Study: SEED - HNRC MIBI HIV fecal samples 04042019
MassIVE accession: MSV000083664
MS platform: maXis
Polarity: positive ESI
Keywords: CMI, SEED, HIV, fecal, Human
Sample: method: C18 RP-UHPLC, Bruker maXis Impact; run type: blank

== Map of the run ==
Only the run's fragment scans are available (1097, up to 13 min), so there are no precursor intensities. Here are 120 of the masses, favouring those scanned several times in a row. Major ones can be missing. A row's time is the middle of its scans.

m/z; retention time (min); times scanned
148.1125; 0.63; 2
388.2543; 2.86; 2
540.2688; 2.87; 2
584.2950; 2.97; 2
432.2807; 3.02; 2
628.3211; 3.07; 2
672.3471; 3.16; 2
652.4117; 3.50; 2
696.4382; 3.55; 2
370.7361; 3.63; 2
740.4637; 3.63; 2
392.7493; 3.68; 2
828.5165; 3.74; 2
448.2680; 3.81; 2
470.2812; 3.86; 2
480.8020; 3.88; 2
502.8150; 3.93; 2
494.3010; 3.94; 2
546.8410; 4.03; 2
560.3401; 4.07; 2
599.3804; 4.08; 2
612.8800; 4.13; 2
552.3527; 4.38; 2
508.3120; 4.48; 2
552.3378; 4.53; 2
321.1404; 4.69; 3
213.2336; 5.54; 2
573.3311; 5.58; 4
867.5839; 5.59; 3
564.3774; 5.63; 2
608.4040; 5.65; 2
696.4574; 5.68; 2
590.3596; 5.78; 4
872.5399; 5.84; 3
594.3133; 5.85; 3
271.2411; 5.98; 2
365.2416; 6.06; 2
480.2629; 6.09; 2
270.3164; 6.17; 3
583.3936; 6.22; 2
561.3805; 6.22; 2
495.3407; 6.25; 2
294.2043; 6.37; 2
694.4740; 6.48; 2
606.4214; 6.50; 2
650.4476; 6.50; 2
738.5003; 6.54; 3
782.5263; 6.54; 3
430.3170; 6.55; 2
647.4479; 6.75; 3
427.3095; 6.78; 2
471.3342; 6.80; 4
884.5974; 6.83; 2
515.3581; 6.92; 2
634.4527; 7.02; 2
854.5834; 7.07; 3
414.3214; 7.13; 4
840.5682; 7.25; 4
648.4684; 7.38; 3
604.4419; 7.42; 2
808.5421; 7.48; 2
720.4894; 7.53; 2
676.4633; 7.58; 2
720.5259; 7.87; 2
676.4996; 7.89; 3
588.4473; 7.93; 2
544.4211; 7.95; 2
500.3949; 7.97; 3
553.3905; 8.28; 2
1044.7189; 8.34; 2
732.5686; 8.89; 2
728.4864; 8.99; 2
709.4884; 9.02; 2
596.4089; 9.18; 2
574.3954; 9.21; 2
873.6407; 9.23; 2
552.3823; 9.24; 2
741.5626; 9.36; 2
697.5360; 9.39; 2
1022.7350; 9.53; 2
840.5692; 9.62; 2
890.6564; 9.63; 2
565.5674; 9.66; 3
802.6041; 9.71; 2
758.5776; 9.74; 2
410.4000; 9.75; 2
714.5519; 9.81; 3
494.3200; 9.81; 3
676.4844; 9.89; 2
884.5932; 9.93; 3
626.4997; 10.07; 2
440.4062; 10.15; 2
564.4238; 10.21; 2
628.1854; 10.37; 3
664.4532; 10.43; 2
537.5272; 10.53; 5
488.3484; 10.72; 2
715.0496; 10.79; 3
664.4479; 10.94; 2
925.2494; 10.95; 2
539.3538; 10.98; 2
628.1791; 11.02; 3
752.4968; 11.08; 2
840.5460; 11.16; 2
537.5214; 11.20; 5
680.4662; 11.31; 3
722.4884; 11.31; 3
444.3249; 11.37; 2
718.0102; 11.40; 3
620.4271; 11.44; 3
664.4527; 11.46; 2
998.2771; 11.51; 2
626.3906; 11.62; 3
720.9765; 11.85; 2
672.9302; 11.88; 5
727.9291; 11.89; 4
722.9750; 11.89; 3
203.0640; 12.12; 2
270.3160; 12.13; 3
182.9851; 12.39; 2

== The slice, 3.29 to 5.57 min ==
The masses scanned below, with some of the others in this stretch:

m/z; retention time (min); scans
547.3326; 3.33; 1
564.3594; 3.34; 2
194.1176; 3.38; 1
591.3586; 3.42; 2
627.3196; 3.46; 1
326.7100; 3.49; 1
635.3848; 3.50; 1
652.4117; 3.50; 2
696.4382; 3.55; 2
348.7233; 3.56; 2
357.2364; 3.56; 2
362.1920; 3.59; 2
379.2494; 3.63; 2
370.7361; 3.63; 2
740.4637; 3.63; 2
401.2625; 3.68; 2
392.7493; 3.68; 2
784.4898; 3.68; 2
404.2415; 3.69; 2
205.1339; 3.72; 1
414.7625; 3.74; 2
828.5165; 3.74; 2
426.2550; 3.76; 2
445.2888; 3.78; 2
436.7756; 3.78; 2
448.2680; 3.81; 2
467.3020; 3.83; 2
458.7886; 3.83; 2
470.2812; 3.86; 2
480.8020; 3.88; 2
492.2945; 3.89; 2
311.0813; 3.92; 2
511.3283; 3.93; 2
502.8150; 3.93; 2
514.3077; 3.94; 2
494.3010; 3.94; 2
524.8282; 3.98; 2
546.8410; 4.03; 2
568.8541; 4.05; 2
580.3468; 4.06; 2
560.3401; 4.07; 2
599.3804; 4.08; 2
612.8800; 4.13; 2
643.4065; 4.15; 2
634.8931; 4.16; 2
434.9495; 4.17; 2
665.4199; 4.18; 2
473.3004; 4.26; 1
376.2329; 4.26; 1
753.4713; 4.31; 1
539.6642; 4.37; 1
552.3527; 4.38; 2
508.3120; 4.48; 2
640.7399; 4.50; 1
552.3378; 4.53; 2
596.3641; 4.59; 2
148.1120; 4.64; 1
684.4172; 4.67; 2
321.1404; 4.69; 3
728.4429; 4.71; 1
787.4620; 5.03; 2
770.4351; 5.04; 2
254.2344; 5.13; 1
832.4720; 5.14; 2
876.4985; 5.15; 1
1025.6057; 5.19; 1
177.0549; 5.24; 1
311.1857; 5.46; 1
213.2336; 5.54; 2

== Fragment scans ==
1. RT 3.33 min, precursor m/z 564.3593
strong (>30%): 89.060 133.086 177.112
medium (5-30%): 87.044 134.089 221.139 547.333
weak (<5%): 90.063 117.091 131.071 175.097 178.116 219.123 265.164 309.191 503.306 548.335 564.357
Putatively dodecaethylene glycol (C24H50O13, [M+NH4]+): O(CCOCCO)CCOCCOCCOCCOCCOCCOCCOCCOCCOCCO A positional isomer or stereoisomer could give the same spectrum.
Peak formulas, by exact mass: 87.044 C4H7O2+ | 89.060 C4H9O2+ from *CCOCCO | 117.091 C6H13O2+ | 265.164 C12H25O6+ from *CCOCCOCCOCCOCCOCCO | 309.191 C14H29O7+ from *CCOCCOCCOCCOCCOCCOCCO | 503.306 C22H47O12+ from *OCCOCCOCCOCCOCCOCCOCCOCCOCCOCCOCCO | 547.333 C24H51O13+ loss of NH3 | 564.357 C24H54NO13+ precursor

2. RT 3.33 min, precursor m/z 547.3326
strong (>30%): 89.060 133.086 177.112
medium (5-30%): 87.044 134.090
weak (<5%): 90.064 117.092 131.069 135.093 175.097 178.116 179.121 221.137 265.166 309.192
Elutes with scan 1, and together they fit one molecule, C24H50O13, as [M+NH4]+ there and [M+H]+ here. Tentatively dodecaethylene glycol, OCCOCCOCCOCCOCCOCCOCCOCCOCCOCCOCCOCCO (C24H50O13, [M+H]+). (p = 0.70). Likely class: Organooxygen compounds.
Peak formulas, by exact mass: 87.044 C4H7O2+ | 89.060 C4H9O2+
Chance of each structure for C24H50O13 [M+H]+: dodecaethylene glycol, OCCOCCOCCOCCOCCOCCOCCOCCOCCOCCOCCOCCO (70%) | not listed (30%)

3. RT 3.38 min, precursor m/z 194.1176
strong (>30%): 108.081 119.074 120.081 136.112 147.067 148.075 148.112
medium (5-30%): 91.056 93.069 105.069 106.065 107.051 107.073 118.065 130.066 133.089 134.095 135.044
Likely formula C11H15NO2 ([M+H]+, ion C11H16NO2+). (p = 1.00). Likely class: Benzene and substituted derivatives.
Peak formulas, by exact mass: 93.069 C7H9+ | 105.069 C8H9+ loss of C3H7NO2 | 106.065 C7H8N+ loss of C4H8O2 | 107.073 C7H9N+• | 108.081 C7H10N+ loss of C4H6O2 | 118.065 C8H8N+ loss of C3H8O2 | 119.074 C8H9N+• | 120.081 C8H10N+ loss of C3H6O2 | 130.066 C9H8N+ | 135.044 C8H7O2+ loss of C3H9N | 136.112 C9H14N+ loss of C2H2O2 | 148.075 C9H10NO+ loss of C2H6O | 148.112 C10H14N+ loss of CH2O2
Chance of each structure for C11H15NO2 [M+H]+: N-ethyl-2-hydroxy-N-(3-methylphenyl)acetamide, CCN(C(=O)CO)c1cccc(C)c1 (19%) | N-ethyl-2-hydroxy-N-(2-methylphenyl)acetamide, CCN(C(=O)CO)c1ccccc1C (7%) | not listed (74%)

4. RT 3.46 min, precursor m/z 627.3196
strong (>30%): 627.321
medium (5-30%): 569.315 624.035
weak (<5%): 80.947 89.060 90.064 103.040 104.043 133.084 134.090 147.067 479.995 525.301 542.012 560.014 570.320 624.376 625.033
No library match. No formula scored well. By mass alone: 103.040 C4H7O3+, 89.060 C4H9O2+.

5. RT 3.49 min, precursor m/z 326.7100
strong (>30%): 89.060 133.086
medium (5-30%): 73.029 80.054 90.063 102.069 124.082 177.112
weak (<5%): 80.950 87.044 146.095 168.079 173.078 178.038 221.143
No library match. No formula scored well. By mass alone: 89.060 C4H9O2+, 73.029 C3H5O2+.

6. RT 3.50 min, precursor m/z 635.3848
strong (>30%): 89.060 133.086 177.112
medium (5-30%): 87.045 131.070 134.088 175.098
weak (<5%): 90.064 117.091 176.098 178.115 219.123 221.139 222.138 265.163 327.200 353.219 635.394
[M+H]+ of C28H58O15, probably HO-PEG14-OH, OCCOCCOCCOCCOCCOCCOCCOCCOCCOCCOCCOCCOCCOCCO. (p = 0.81).
Peak formulas, by exact mass: 87.045 C4H7O2+ | 89.060 C4H9O2+ from *CCOCCO
Chance of each structure for C28H58O15 [M+H]+: HO-PEG14-OH, OCCOCCOCCOCCOCCOCCOCCOCCOCCOCCOCCOCCOCCOCCO (81%) | not listed (19%)

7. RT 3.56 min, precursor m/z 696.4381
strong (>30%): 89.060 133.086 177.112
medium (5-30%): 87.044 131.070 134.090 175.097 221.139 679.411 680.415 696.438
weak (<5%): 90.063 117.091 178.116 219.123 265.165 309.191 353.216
[M+NH4]+ of C30H62O16, probably HO-PEG15-OH, OCCOCCOCCOCCOCCOCCOCCOCCOCCOCCOCCOCCOCCOCCOCCO. (p = 0.76). Likely class: Organooxygen compounds.
Peak formulas, by exact mass: 87.044 C4H7O2+ | 89.060 C4H9O2+ from *CCOCCO | 679.411 C30H63O16+ loss of NH3 | 696.438 C30H66NO16+ precursor
Chance of each structure for C30H62O16 [M+NH4]+: HO-PEG15-OH, OCCOCCOCCOCCOCCOCCOCCOCCOCCOCCOCCOCCOCCOCCOCCO (76%) | not listed (24%)

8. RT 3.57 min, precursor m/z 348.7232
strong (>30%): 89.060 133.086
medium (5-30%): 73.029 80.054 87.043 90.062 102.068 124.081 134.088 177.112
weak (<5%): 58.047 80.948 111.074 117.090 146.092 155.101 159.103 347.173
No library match. No formula scored well. By mass alone: 89.060 C4H9O2+, 87.043 C4H7O2+, 73.029 C3H5O2+.

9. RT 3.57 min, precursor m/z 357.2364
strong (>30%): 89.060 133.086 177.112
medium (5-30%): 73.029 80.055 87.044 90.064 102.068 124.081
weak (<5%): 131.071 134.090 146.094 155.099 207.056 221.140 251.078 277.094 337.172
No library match. No formula scored well. By mass alone: 89.060 C4H9O2+, 87.044 C4H7O2+, 73.029 C3H5O2+.

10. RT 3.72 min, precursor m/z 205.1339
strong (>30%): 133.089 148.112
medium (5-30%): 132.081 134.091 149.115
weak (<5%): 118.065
Likely formula C12H16N2O ([M+H]+, ion C12H17N2O+). (p = 0.84).
Peak formulas, by exact mass: 132.081 C9H10N+ loss of C3H7NO | 148.112 C10H14N+ loss of C2H3NO

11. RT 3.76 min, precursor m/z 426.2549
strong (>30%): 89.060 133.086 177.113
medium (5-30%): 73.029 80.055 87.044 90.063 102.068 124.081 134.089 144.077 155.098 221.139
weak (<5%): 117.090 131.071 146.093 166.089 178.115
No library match. No formula scored well. By mass alone: 144.077 C5H10N3O2+, 89.060 C4H9O2+, 87.044 C4H7O2+, 73.029 C3H5O2+.

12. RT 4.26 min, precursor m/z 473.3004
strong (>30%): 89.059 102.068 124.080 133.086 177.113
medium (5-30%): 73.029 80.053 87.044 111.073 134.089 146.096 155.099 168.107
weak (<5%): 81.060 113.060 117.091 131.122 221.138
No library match. No formula scored well. By mass alone: 87.044 C4H7O2+, 73.029 C3H5O2+.

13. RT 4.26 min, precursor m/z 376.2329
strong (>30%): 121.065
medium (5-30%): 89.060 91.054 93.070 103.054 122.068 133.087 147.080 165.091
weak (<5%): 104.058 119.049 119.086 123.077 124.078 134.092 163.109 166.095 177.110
[M+NH4]+ of C18H30O7, probably OCCOCCOCCOCCOCCOCCOc1ccccc1. (p = 0.75).
Peak formulas, by exact mass: 89.060 C4H9O2+ from *CCOCCO | 91.054 C7H7+ | 93.070 C7H9+ | 103.054 C8H7+ | 119.049 C8H7O+ | 121.065 C8H9O+ from *CCOc1ccccc1
Chance of each structure for C18H30O7 [M+NH4]+: OCCOCCOCCOCCOCCOCCOc1ccccc1 (75%) | not listed (25%)

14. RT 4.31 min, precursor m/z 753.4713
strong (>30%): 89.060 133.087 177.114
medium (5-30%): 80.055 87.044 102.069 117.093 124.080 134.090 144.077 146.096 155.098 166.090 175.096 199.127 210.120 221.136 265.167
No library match. No formula scored well. By mass alone: 146.096 C10H12N+, 89.060 C4H9O2+, 87.044 C4H7O2+.

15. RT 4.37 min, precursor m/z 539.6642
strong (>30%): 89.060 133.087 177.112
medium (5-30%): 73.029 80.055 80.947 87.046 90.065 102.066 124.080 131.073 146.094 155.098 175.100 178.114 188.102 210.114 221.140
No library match. No formula scored well. By mass alone: 89.060 C4H9O2+, 73.029 C3H5O2+.

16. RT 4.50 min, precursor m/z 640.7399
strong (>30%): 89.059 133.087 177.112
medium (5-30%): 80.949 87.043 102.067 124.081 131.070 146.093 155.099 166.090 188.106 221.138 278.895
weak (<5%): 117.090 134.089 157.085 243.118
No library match. No formula scored well. By mass alone: 89.059 C4H9O2+.

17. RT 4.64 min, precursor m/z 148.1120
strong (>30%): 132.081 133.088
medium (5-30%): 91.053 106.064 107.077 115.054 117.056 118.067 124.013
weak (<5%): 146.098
Best ion formula, uncertain: C10H14N+. The call may need more than this one scan. (p = 0.82).
Peak formulas, by exact mass: 132.081 C9H10N+ loss of CH4
Chance of each structure for C10H13N [M+H]+: Actinidine, Cc1cncc2c1CCC2C (16%) | not listed (84%)

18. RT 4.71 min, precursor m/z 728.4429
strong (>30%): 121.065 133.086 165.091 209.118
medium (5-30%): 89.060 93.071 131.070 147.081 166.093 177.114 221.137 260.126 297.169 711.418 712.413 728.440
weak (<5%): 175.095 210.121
Ion formula C34H66NO15+; adduct and structure open. (p = 0.96).
Peak formulas, by exact mass: 89.060 C4H9O2+ | 93.071 C7H9+ | 121.065 C8H9O+ | 209.118 C12H17O3+ | 297.169 C16H25O5+ | 711.418 C34H63O15+ loss of NH3 | 712.413 C33H62NO15+ loss of CH4 | 728.440 C34H66NO15+ precursor

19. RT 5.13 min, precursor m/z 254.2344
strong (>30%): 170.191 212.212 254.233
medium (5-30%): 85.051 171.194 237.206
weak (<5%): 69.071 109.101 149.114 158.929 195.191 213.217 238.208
Likely formula C13H27N5 ([M+H]+, ion C13H28N5+). (p = 0.93).
Peak formulas, by exact mass: 170.191 C11H24N+ loss of C2H4N4 | 212.212 C12H26N3+ loss of CH2N2 | 254.233 C13H28N5+ precursor

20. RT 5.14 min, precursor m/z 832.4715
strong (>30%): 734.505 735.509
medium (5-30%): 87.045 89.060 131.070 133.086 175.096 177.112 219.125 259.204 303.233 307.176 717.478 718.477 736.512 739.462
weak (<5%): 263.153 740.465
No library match. No formula scored well. By mass alone: 89.060 C4H9O2+, 87.045 C4H7O2+.

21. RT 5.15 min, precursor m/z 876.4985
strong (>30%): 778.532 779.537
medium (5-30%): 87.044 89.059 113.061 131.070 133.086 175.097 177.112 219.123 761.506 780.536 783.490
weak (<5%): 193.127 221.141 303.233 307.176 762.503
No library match. No formula scored well. By mass alone: 89.059 C4H9O2+, 87.044 C4H7O2+.

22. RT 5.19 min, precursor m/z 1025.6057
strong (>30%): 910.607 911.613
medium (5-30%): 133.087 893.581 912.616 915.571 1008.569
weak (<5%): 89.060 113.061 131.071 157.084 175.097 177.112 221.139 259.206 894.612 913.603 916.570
Best ion formula, uncertain: C54H89O18+. (p = 0.58).
Peak formulas, by exact mass: 259.206 C18H27O+ | 910.607 C50H86O14+• | 915.571 C48H83O16+
Chance of each structure for C54H88O18 [M+H]+: Elaiophylin, CCC1C(C)OC(O)(C(C)C(O)C(C)C2OC(=O)C=CC=CC(C)C(C(C)C(O)C(C)C3(O)CC(OC4CC(O)C(O)C(C)O4)C(CC)C(C)O3)OC(=O)C=CC=CC2C)CC1OC1CC(O)C(O)C(C)O1 (15%) | not listed (85%)

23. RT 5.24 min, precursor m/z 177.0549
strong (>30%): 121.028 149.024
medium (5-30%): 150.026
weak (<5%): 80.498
Tentatively Monoethyl phthalate, CCOC(=O)c1ccccc1C(=O)O (C10H10O4, [M+H-H2O]+). (p = 0.60). Likely class: Benzene and substituted derivatives.
Peak formulas, by exact mass: 121.028 C7H5O2+ loss of C3H4O | 149.024 C8H5O3+ loss of C2H4
Chance of each structure for C10H10O4 [M+H-H2O]+: Monoethyl phthalate, CCOC(=O)c1ccccc1C(=O)O (60%) | not listed (40%)

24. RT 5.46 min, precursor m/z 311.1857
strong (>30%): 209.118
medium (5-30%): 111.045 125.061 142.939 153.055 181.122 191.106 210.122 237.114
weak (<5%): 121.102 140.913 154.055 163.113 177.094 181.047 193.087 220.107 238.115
Likely formula C17H26O5 ([M+H]+, ion C17H27O5+). (p = 0.89).
Peak formulas, by exact mass: 111.045 C6H7O2+ | 153.055 C8H9O3+ | 163.113 C11H15O+ | 181.122 C11H17O2+ | 191.106 C12H15O2+ | 209.118 C12H17O3+ | 237.114 C13H17O4+ loss of C4H10O

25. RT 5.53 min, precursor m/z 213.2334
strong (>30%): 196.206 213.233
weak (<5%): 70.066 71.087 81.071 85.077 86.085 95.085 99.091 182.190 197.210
Likely formula C13H28N2 ([M+H]+, ion C13H29N2+). (p = 0.86).
Peak formulas, by exact mass: 85.077 C4H9N2+ | 196.206 C13H26N+ loss of NH3 | 213.233 C13H29N2+ precursor

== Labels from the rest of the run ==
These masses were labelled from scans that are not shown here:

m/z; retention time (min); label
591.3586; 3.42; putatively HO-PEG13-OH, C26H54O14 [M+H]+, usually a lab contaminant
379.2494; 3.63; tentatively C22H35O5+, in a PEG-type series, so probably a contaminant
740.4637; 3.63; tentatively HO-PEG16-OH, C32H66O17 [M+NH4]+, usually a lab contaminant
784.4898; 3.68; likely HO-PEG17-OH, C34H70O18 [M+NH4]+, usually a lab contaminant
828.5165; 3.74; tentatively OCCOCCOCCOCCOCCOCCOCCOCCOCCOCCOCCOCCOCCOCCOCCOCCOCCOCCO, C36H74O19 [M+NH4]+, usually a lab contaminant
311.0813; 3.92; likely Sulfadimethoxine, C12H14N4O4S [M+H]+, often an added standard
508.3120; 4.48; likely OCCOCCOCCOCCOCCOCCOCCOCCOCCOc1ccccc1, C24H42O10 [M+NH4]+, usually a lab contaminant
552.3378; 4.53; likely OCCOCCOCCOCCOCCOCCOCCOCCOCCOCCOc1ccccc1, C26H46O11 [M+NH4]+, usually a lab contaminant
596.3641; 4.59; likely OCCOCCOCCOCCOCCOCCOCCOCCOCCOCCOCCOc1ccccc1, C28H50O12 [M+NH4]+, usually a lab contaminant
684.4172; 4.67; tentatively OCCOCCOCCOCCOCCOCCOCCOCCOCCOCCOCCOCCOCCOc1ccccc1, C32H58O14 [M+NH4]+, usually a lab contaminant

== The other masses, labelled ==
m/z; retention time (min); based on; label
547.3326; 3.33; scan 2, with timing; probably [M+H]+ of the molecule that gives 564.3594 (putatively dodecaethylene glycol), usually a lab contaminant
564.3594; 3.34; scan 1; putatively dodecaethylene glycol, C24H50O13 [M+NH4]+, usually a lab contaminant
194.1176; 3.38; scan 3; probably C11H15NO2 [M+H]+
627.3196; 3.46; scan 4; no label
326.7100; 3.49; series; probably an ethoxylated polymer, one of a series 44.026 Da apart in neutral mass
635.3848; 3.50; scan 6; likely HO-PEG14-OH, C28H58O15 [M+H]+, usually a lab contaminant
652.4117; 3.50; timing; probably [M+NH4]+ of the molecule that gives 635.3848 (likely HO-PEG14-OH), usually a lab contaminant
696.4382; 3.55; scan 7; likely HO-PEG15-OH, C30H62O16 [M+NH4]+, usually a lab contaminant
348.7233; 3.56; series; probably an ethoxylated polymer, one of a series 44.026 Da apart in neutral mass
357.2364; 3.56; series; probably an ethoxylated polymer, one of a series 44.026 Da apart in neutral mass
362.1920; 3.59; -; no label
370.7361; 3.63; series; probably an ethoxylated polymer, one of a series 44.026 Da apart in neutral mass
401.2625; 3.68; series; probably an ethoxylated polymer, one of a series 44.026 Da apart in neutral mass
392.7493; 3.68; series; probably an ethoxylated polymer, one of a series 44.026 Da apart in neutral mass
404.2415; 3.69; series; probably an ethoxylated polymer, one of a series 44.026 Da apart in neutral mass
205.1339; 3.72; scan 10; probably C12H16N2O [M+H]+
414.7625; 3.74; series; probably an ethoxylated polymer, one of a series 44.026 Da apart in neutral mass
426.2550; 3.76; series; probably an ethoxylated polymer, one of a series 44.026 Da apart in neutral mass
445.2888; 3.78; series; probably an ethoxylated polymer, one of a series 44.026 Da apart in neutral mass
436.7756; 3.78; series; probably an ethoxylated polymer, one of a series 44.026 Da apart in neutral mass
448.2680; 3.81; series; probably an ethoxylated polymer, one of a series 44.026 Da apart in neutral mass
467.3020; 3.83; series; probably an ethoxylated polymer, one of a series 44.026 Da apart in neutral mass
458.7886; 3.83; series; probably an ethoxylated polymer, one of a series 44.026 Da apart in neutral mass
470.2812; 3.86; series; probably an ethoxylated polymer, one of a series 44.026 Da apart in neutral mass
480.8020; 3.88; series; probably an ethoxylated polymer, one of a series 44.026 Da apart in neutral mass
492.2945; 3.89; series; probably an ethoxylated polymer, one of a series 44.026 Da apart in neutral mass
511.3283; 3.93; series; probably an ethoxylated polymer, one of a series 44.026 Da apart in neutral mass
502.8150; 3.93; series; probably an ethoxylated polymer, one of a series 44.026 Da apart in neutral mass
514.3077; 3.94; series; probably an ethoxylated polymer, one of a series 44.026 Da apart in neutral mass
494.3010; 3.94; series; probably an ethoxylated polymer, one of a series 44.026 Da apart in neutral mass
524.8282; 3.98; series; probably an ethoxylated polymer, one of a series 44.026 Da apart in neutral mass
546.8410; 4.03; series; probably an ethoxylated polymer, one of a series 44.026 Da apart in neutral mass
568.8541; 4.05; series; probably an ethoxylated polymer, one of a series 44.026 Da apart in neutral mass
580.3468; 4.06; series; probably an ethoxylated polymer, one of a series 44.026 Da apart in neutral mass
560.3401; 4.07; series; probably an ethoxylated polymer, one of a series 44.026 Da apart in neutral mass
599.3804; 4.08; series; probably an ethoxylated polymer, one of a series 44.026 Da apart in neutral mass
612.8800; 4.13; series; probably an ethoxylated polymer, one of a series 44.026 Da apart in neutral mass
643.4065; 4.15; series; probably an ethoxylated polymer, one of a series 44.026 Da apart in neutral mass
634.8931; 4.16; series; probably an ethoxylated polymer, one of a series 44.026 Da apart in neutral mass
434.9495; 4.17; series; probably an ethoxylated polymer, one of a series 44.026 Da apart in neutral mass
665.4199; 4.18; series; probably an ethoxylated polymer, one of a series 44.026 Da apart in neutral mass
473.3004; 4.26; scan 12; no label
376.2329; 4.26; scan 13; likely OCCOCCOCCOCCOCCOCCOc1ccccc1, C18H30O7 [M+NH4]+, usually a lab contaminant
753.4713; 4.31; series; probably an ethoxylated polymer, one of a series 44.026 Da apart in neutral mass
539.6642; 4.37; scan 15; no label
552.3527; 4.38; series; probably an ethoxylated polymer, one of a series 44.026 Da apart in neutral mass
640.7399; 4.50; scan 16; no label
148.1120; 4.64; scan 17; tentatively C10H14N+
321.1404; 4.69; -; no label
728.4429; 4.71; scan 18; C34H66NO15+, in a PEG-type series, so probably a contaminant
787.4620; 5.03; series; probably an ethoxylated polymer, one of a series 44.026 Da apart in neutral mass
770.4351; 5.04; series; probably an ethoxylated polymer, one of a series 44.026 Da apart in neutral mass
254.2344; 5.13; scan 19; probably C13H27N5 [M+H]+
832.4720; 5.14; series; probably an ethoxylated polymer, one of a series 44.026 Da apart in neutral mass
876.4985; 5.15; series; probably an ethoxylated polymer, one of a series 44.026 Da apart in neutral mass
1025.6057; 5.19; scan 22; tentatively C54H89O18+
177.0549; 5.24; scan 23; tentatively Monoethyl phthalate, C10H10O4 [M+H-H2O]+, usually a lab contaminant
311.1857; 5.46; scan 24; probably C17H26O5 [M+H]+
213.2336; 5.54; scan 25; probably C13H28N2 [M+H]+

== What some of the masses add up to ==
- At 3.34 min, 2 masses probably come from one molecule, putatively dodecaethylene glycol (C24H50O13), usually a lab contaminant: 564.3594 [M+NH4]+ and 547.3326 [M+H]+.
- At 3.50 min, 2 masses probably come from one molecule, likely HO-PEG14-OH (C28H58O15), usually a lab contaminant: 635.3848 [M+H]+ and 652.4117 [M+NH4]+.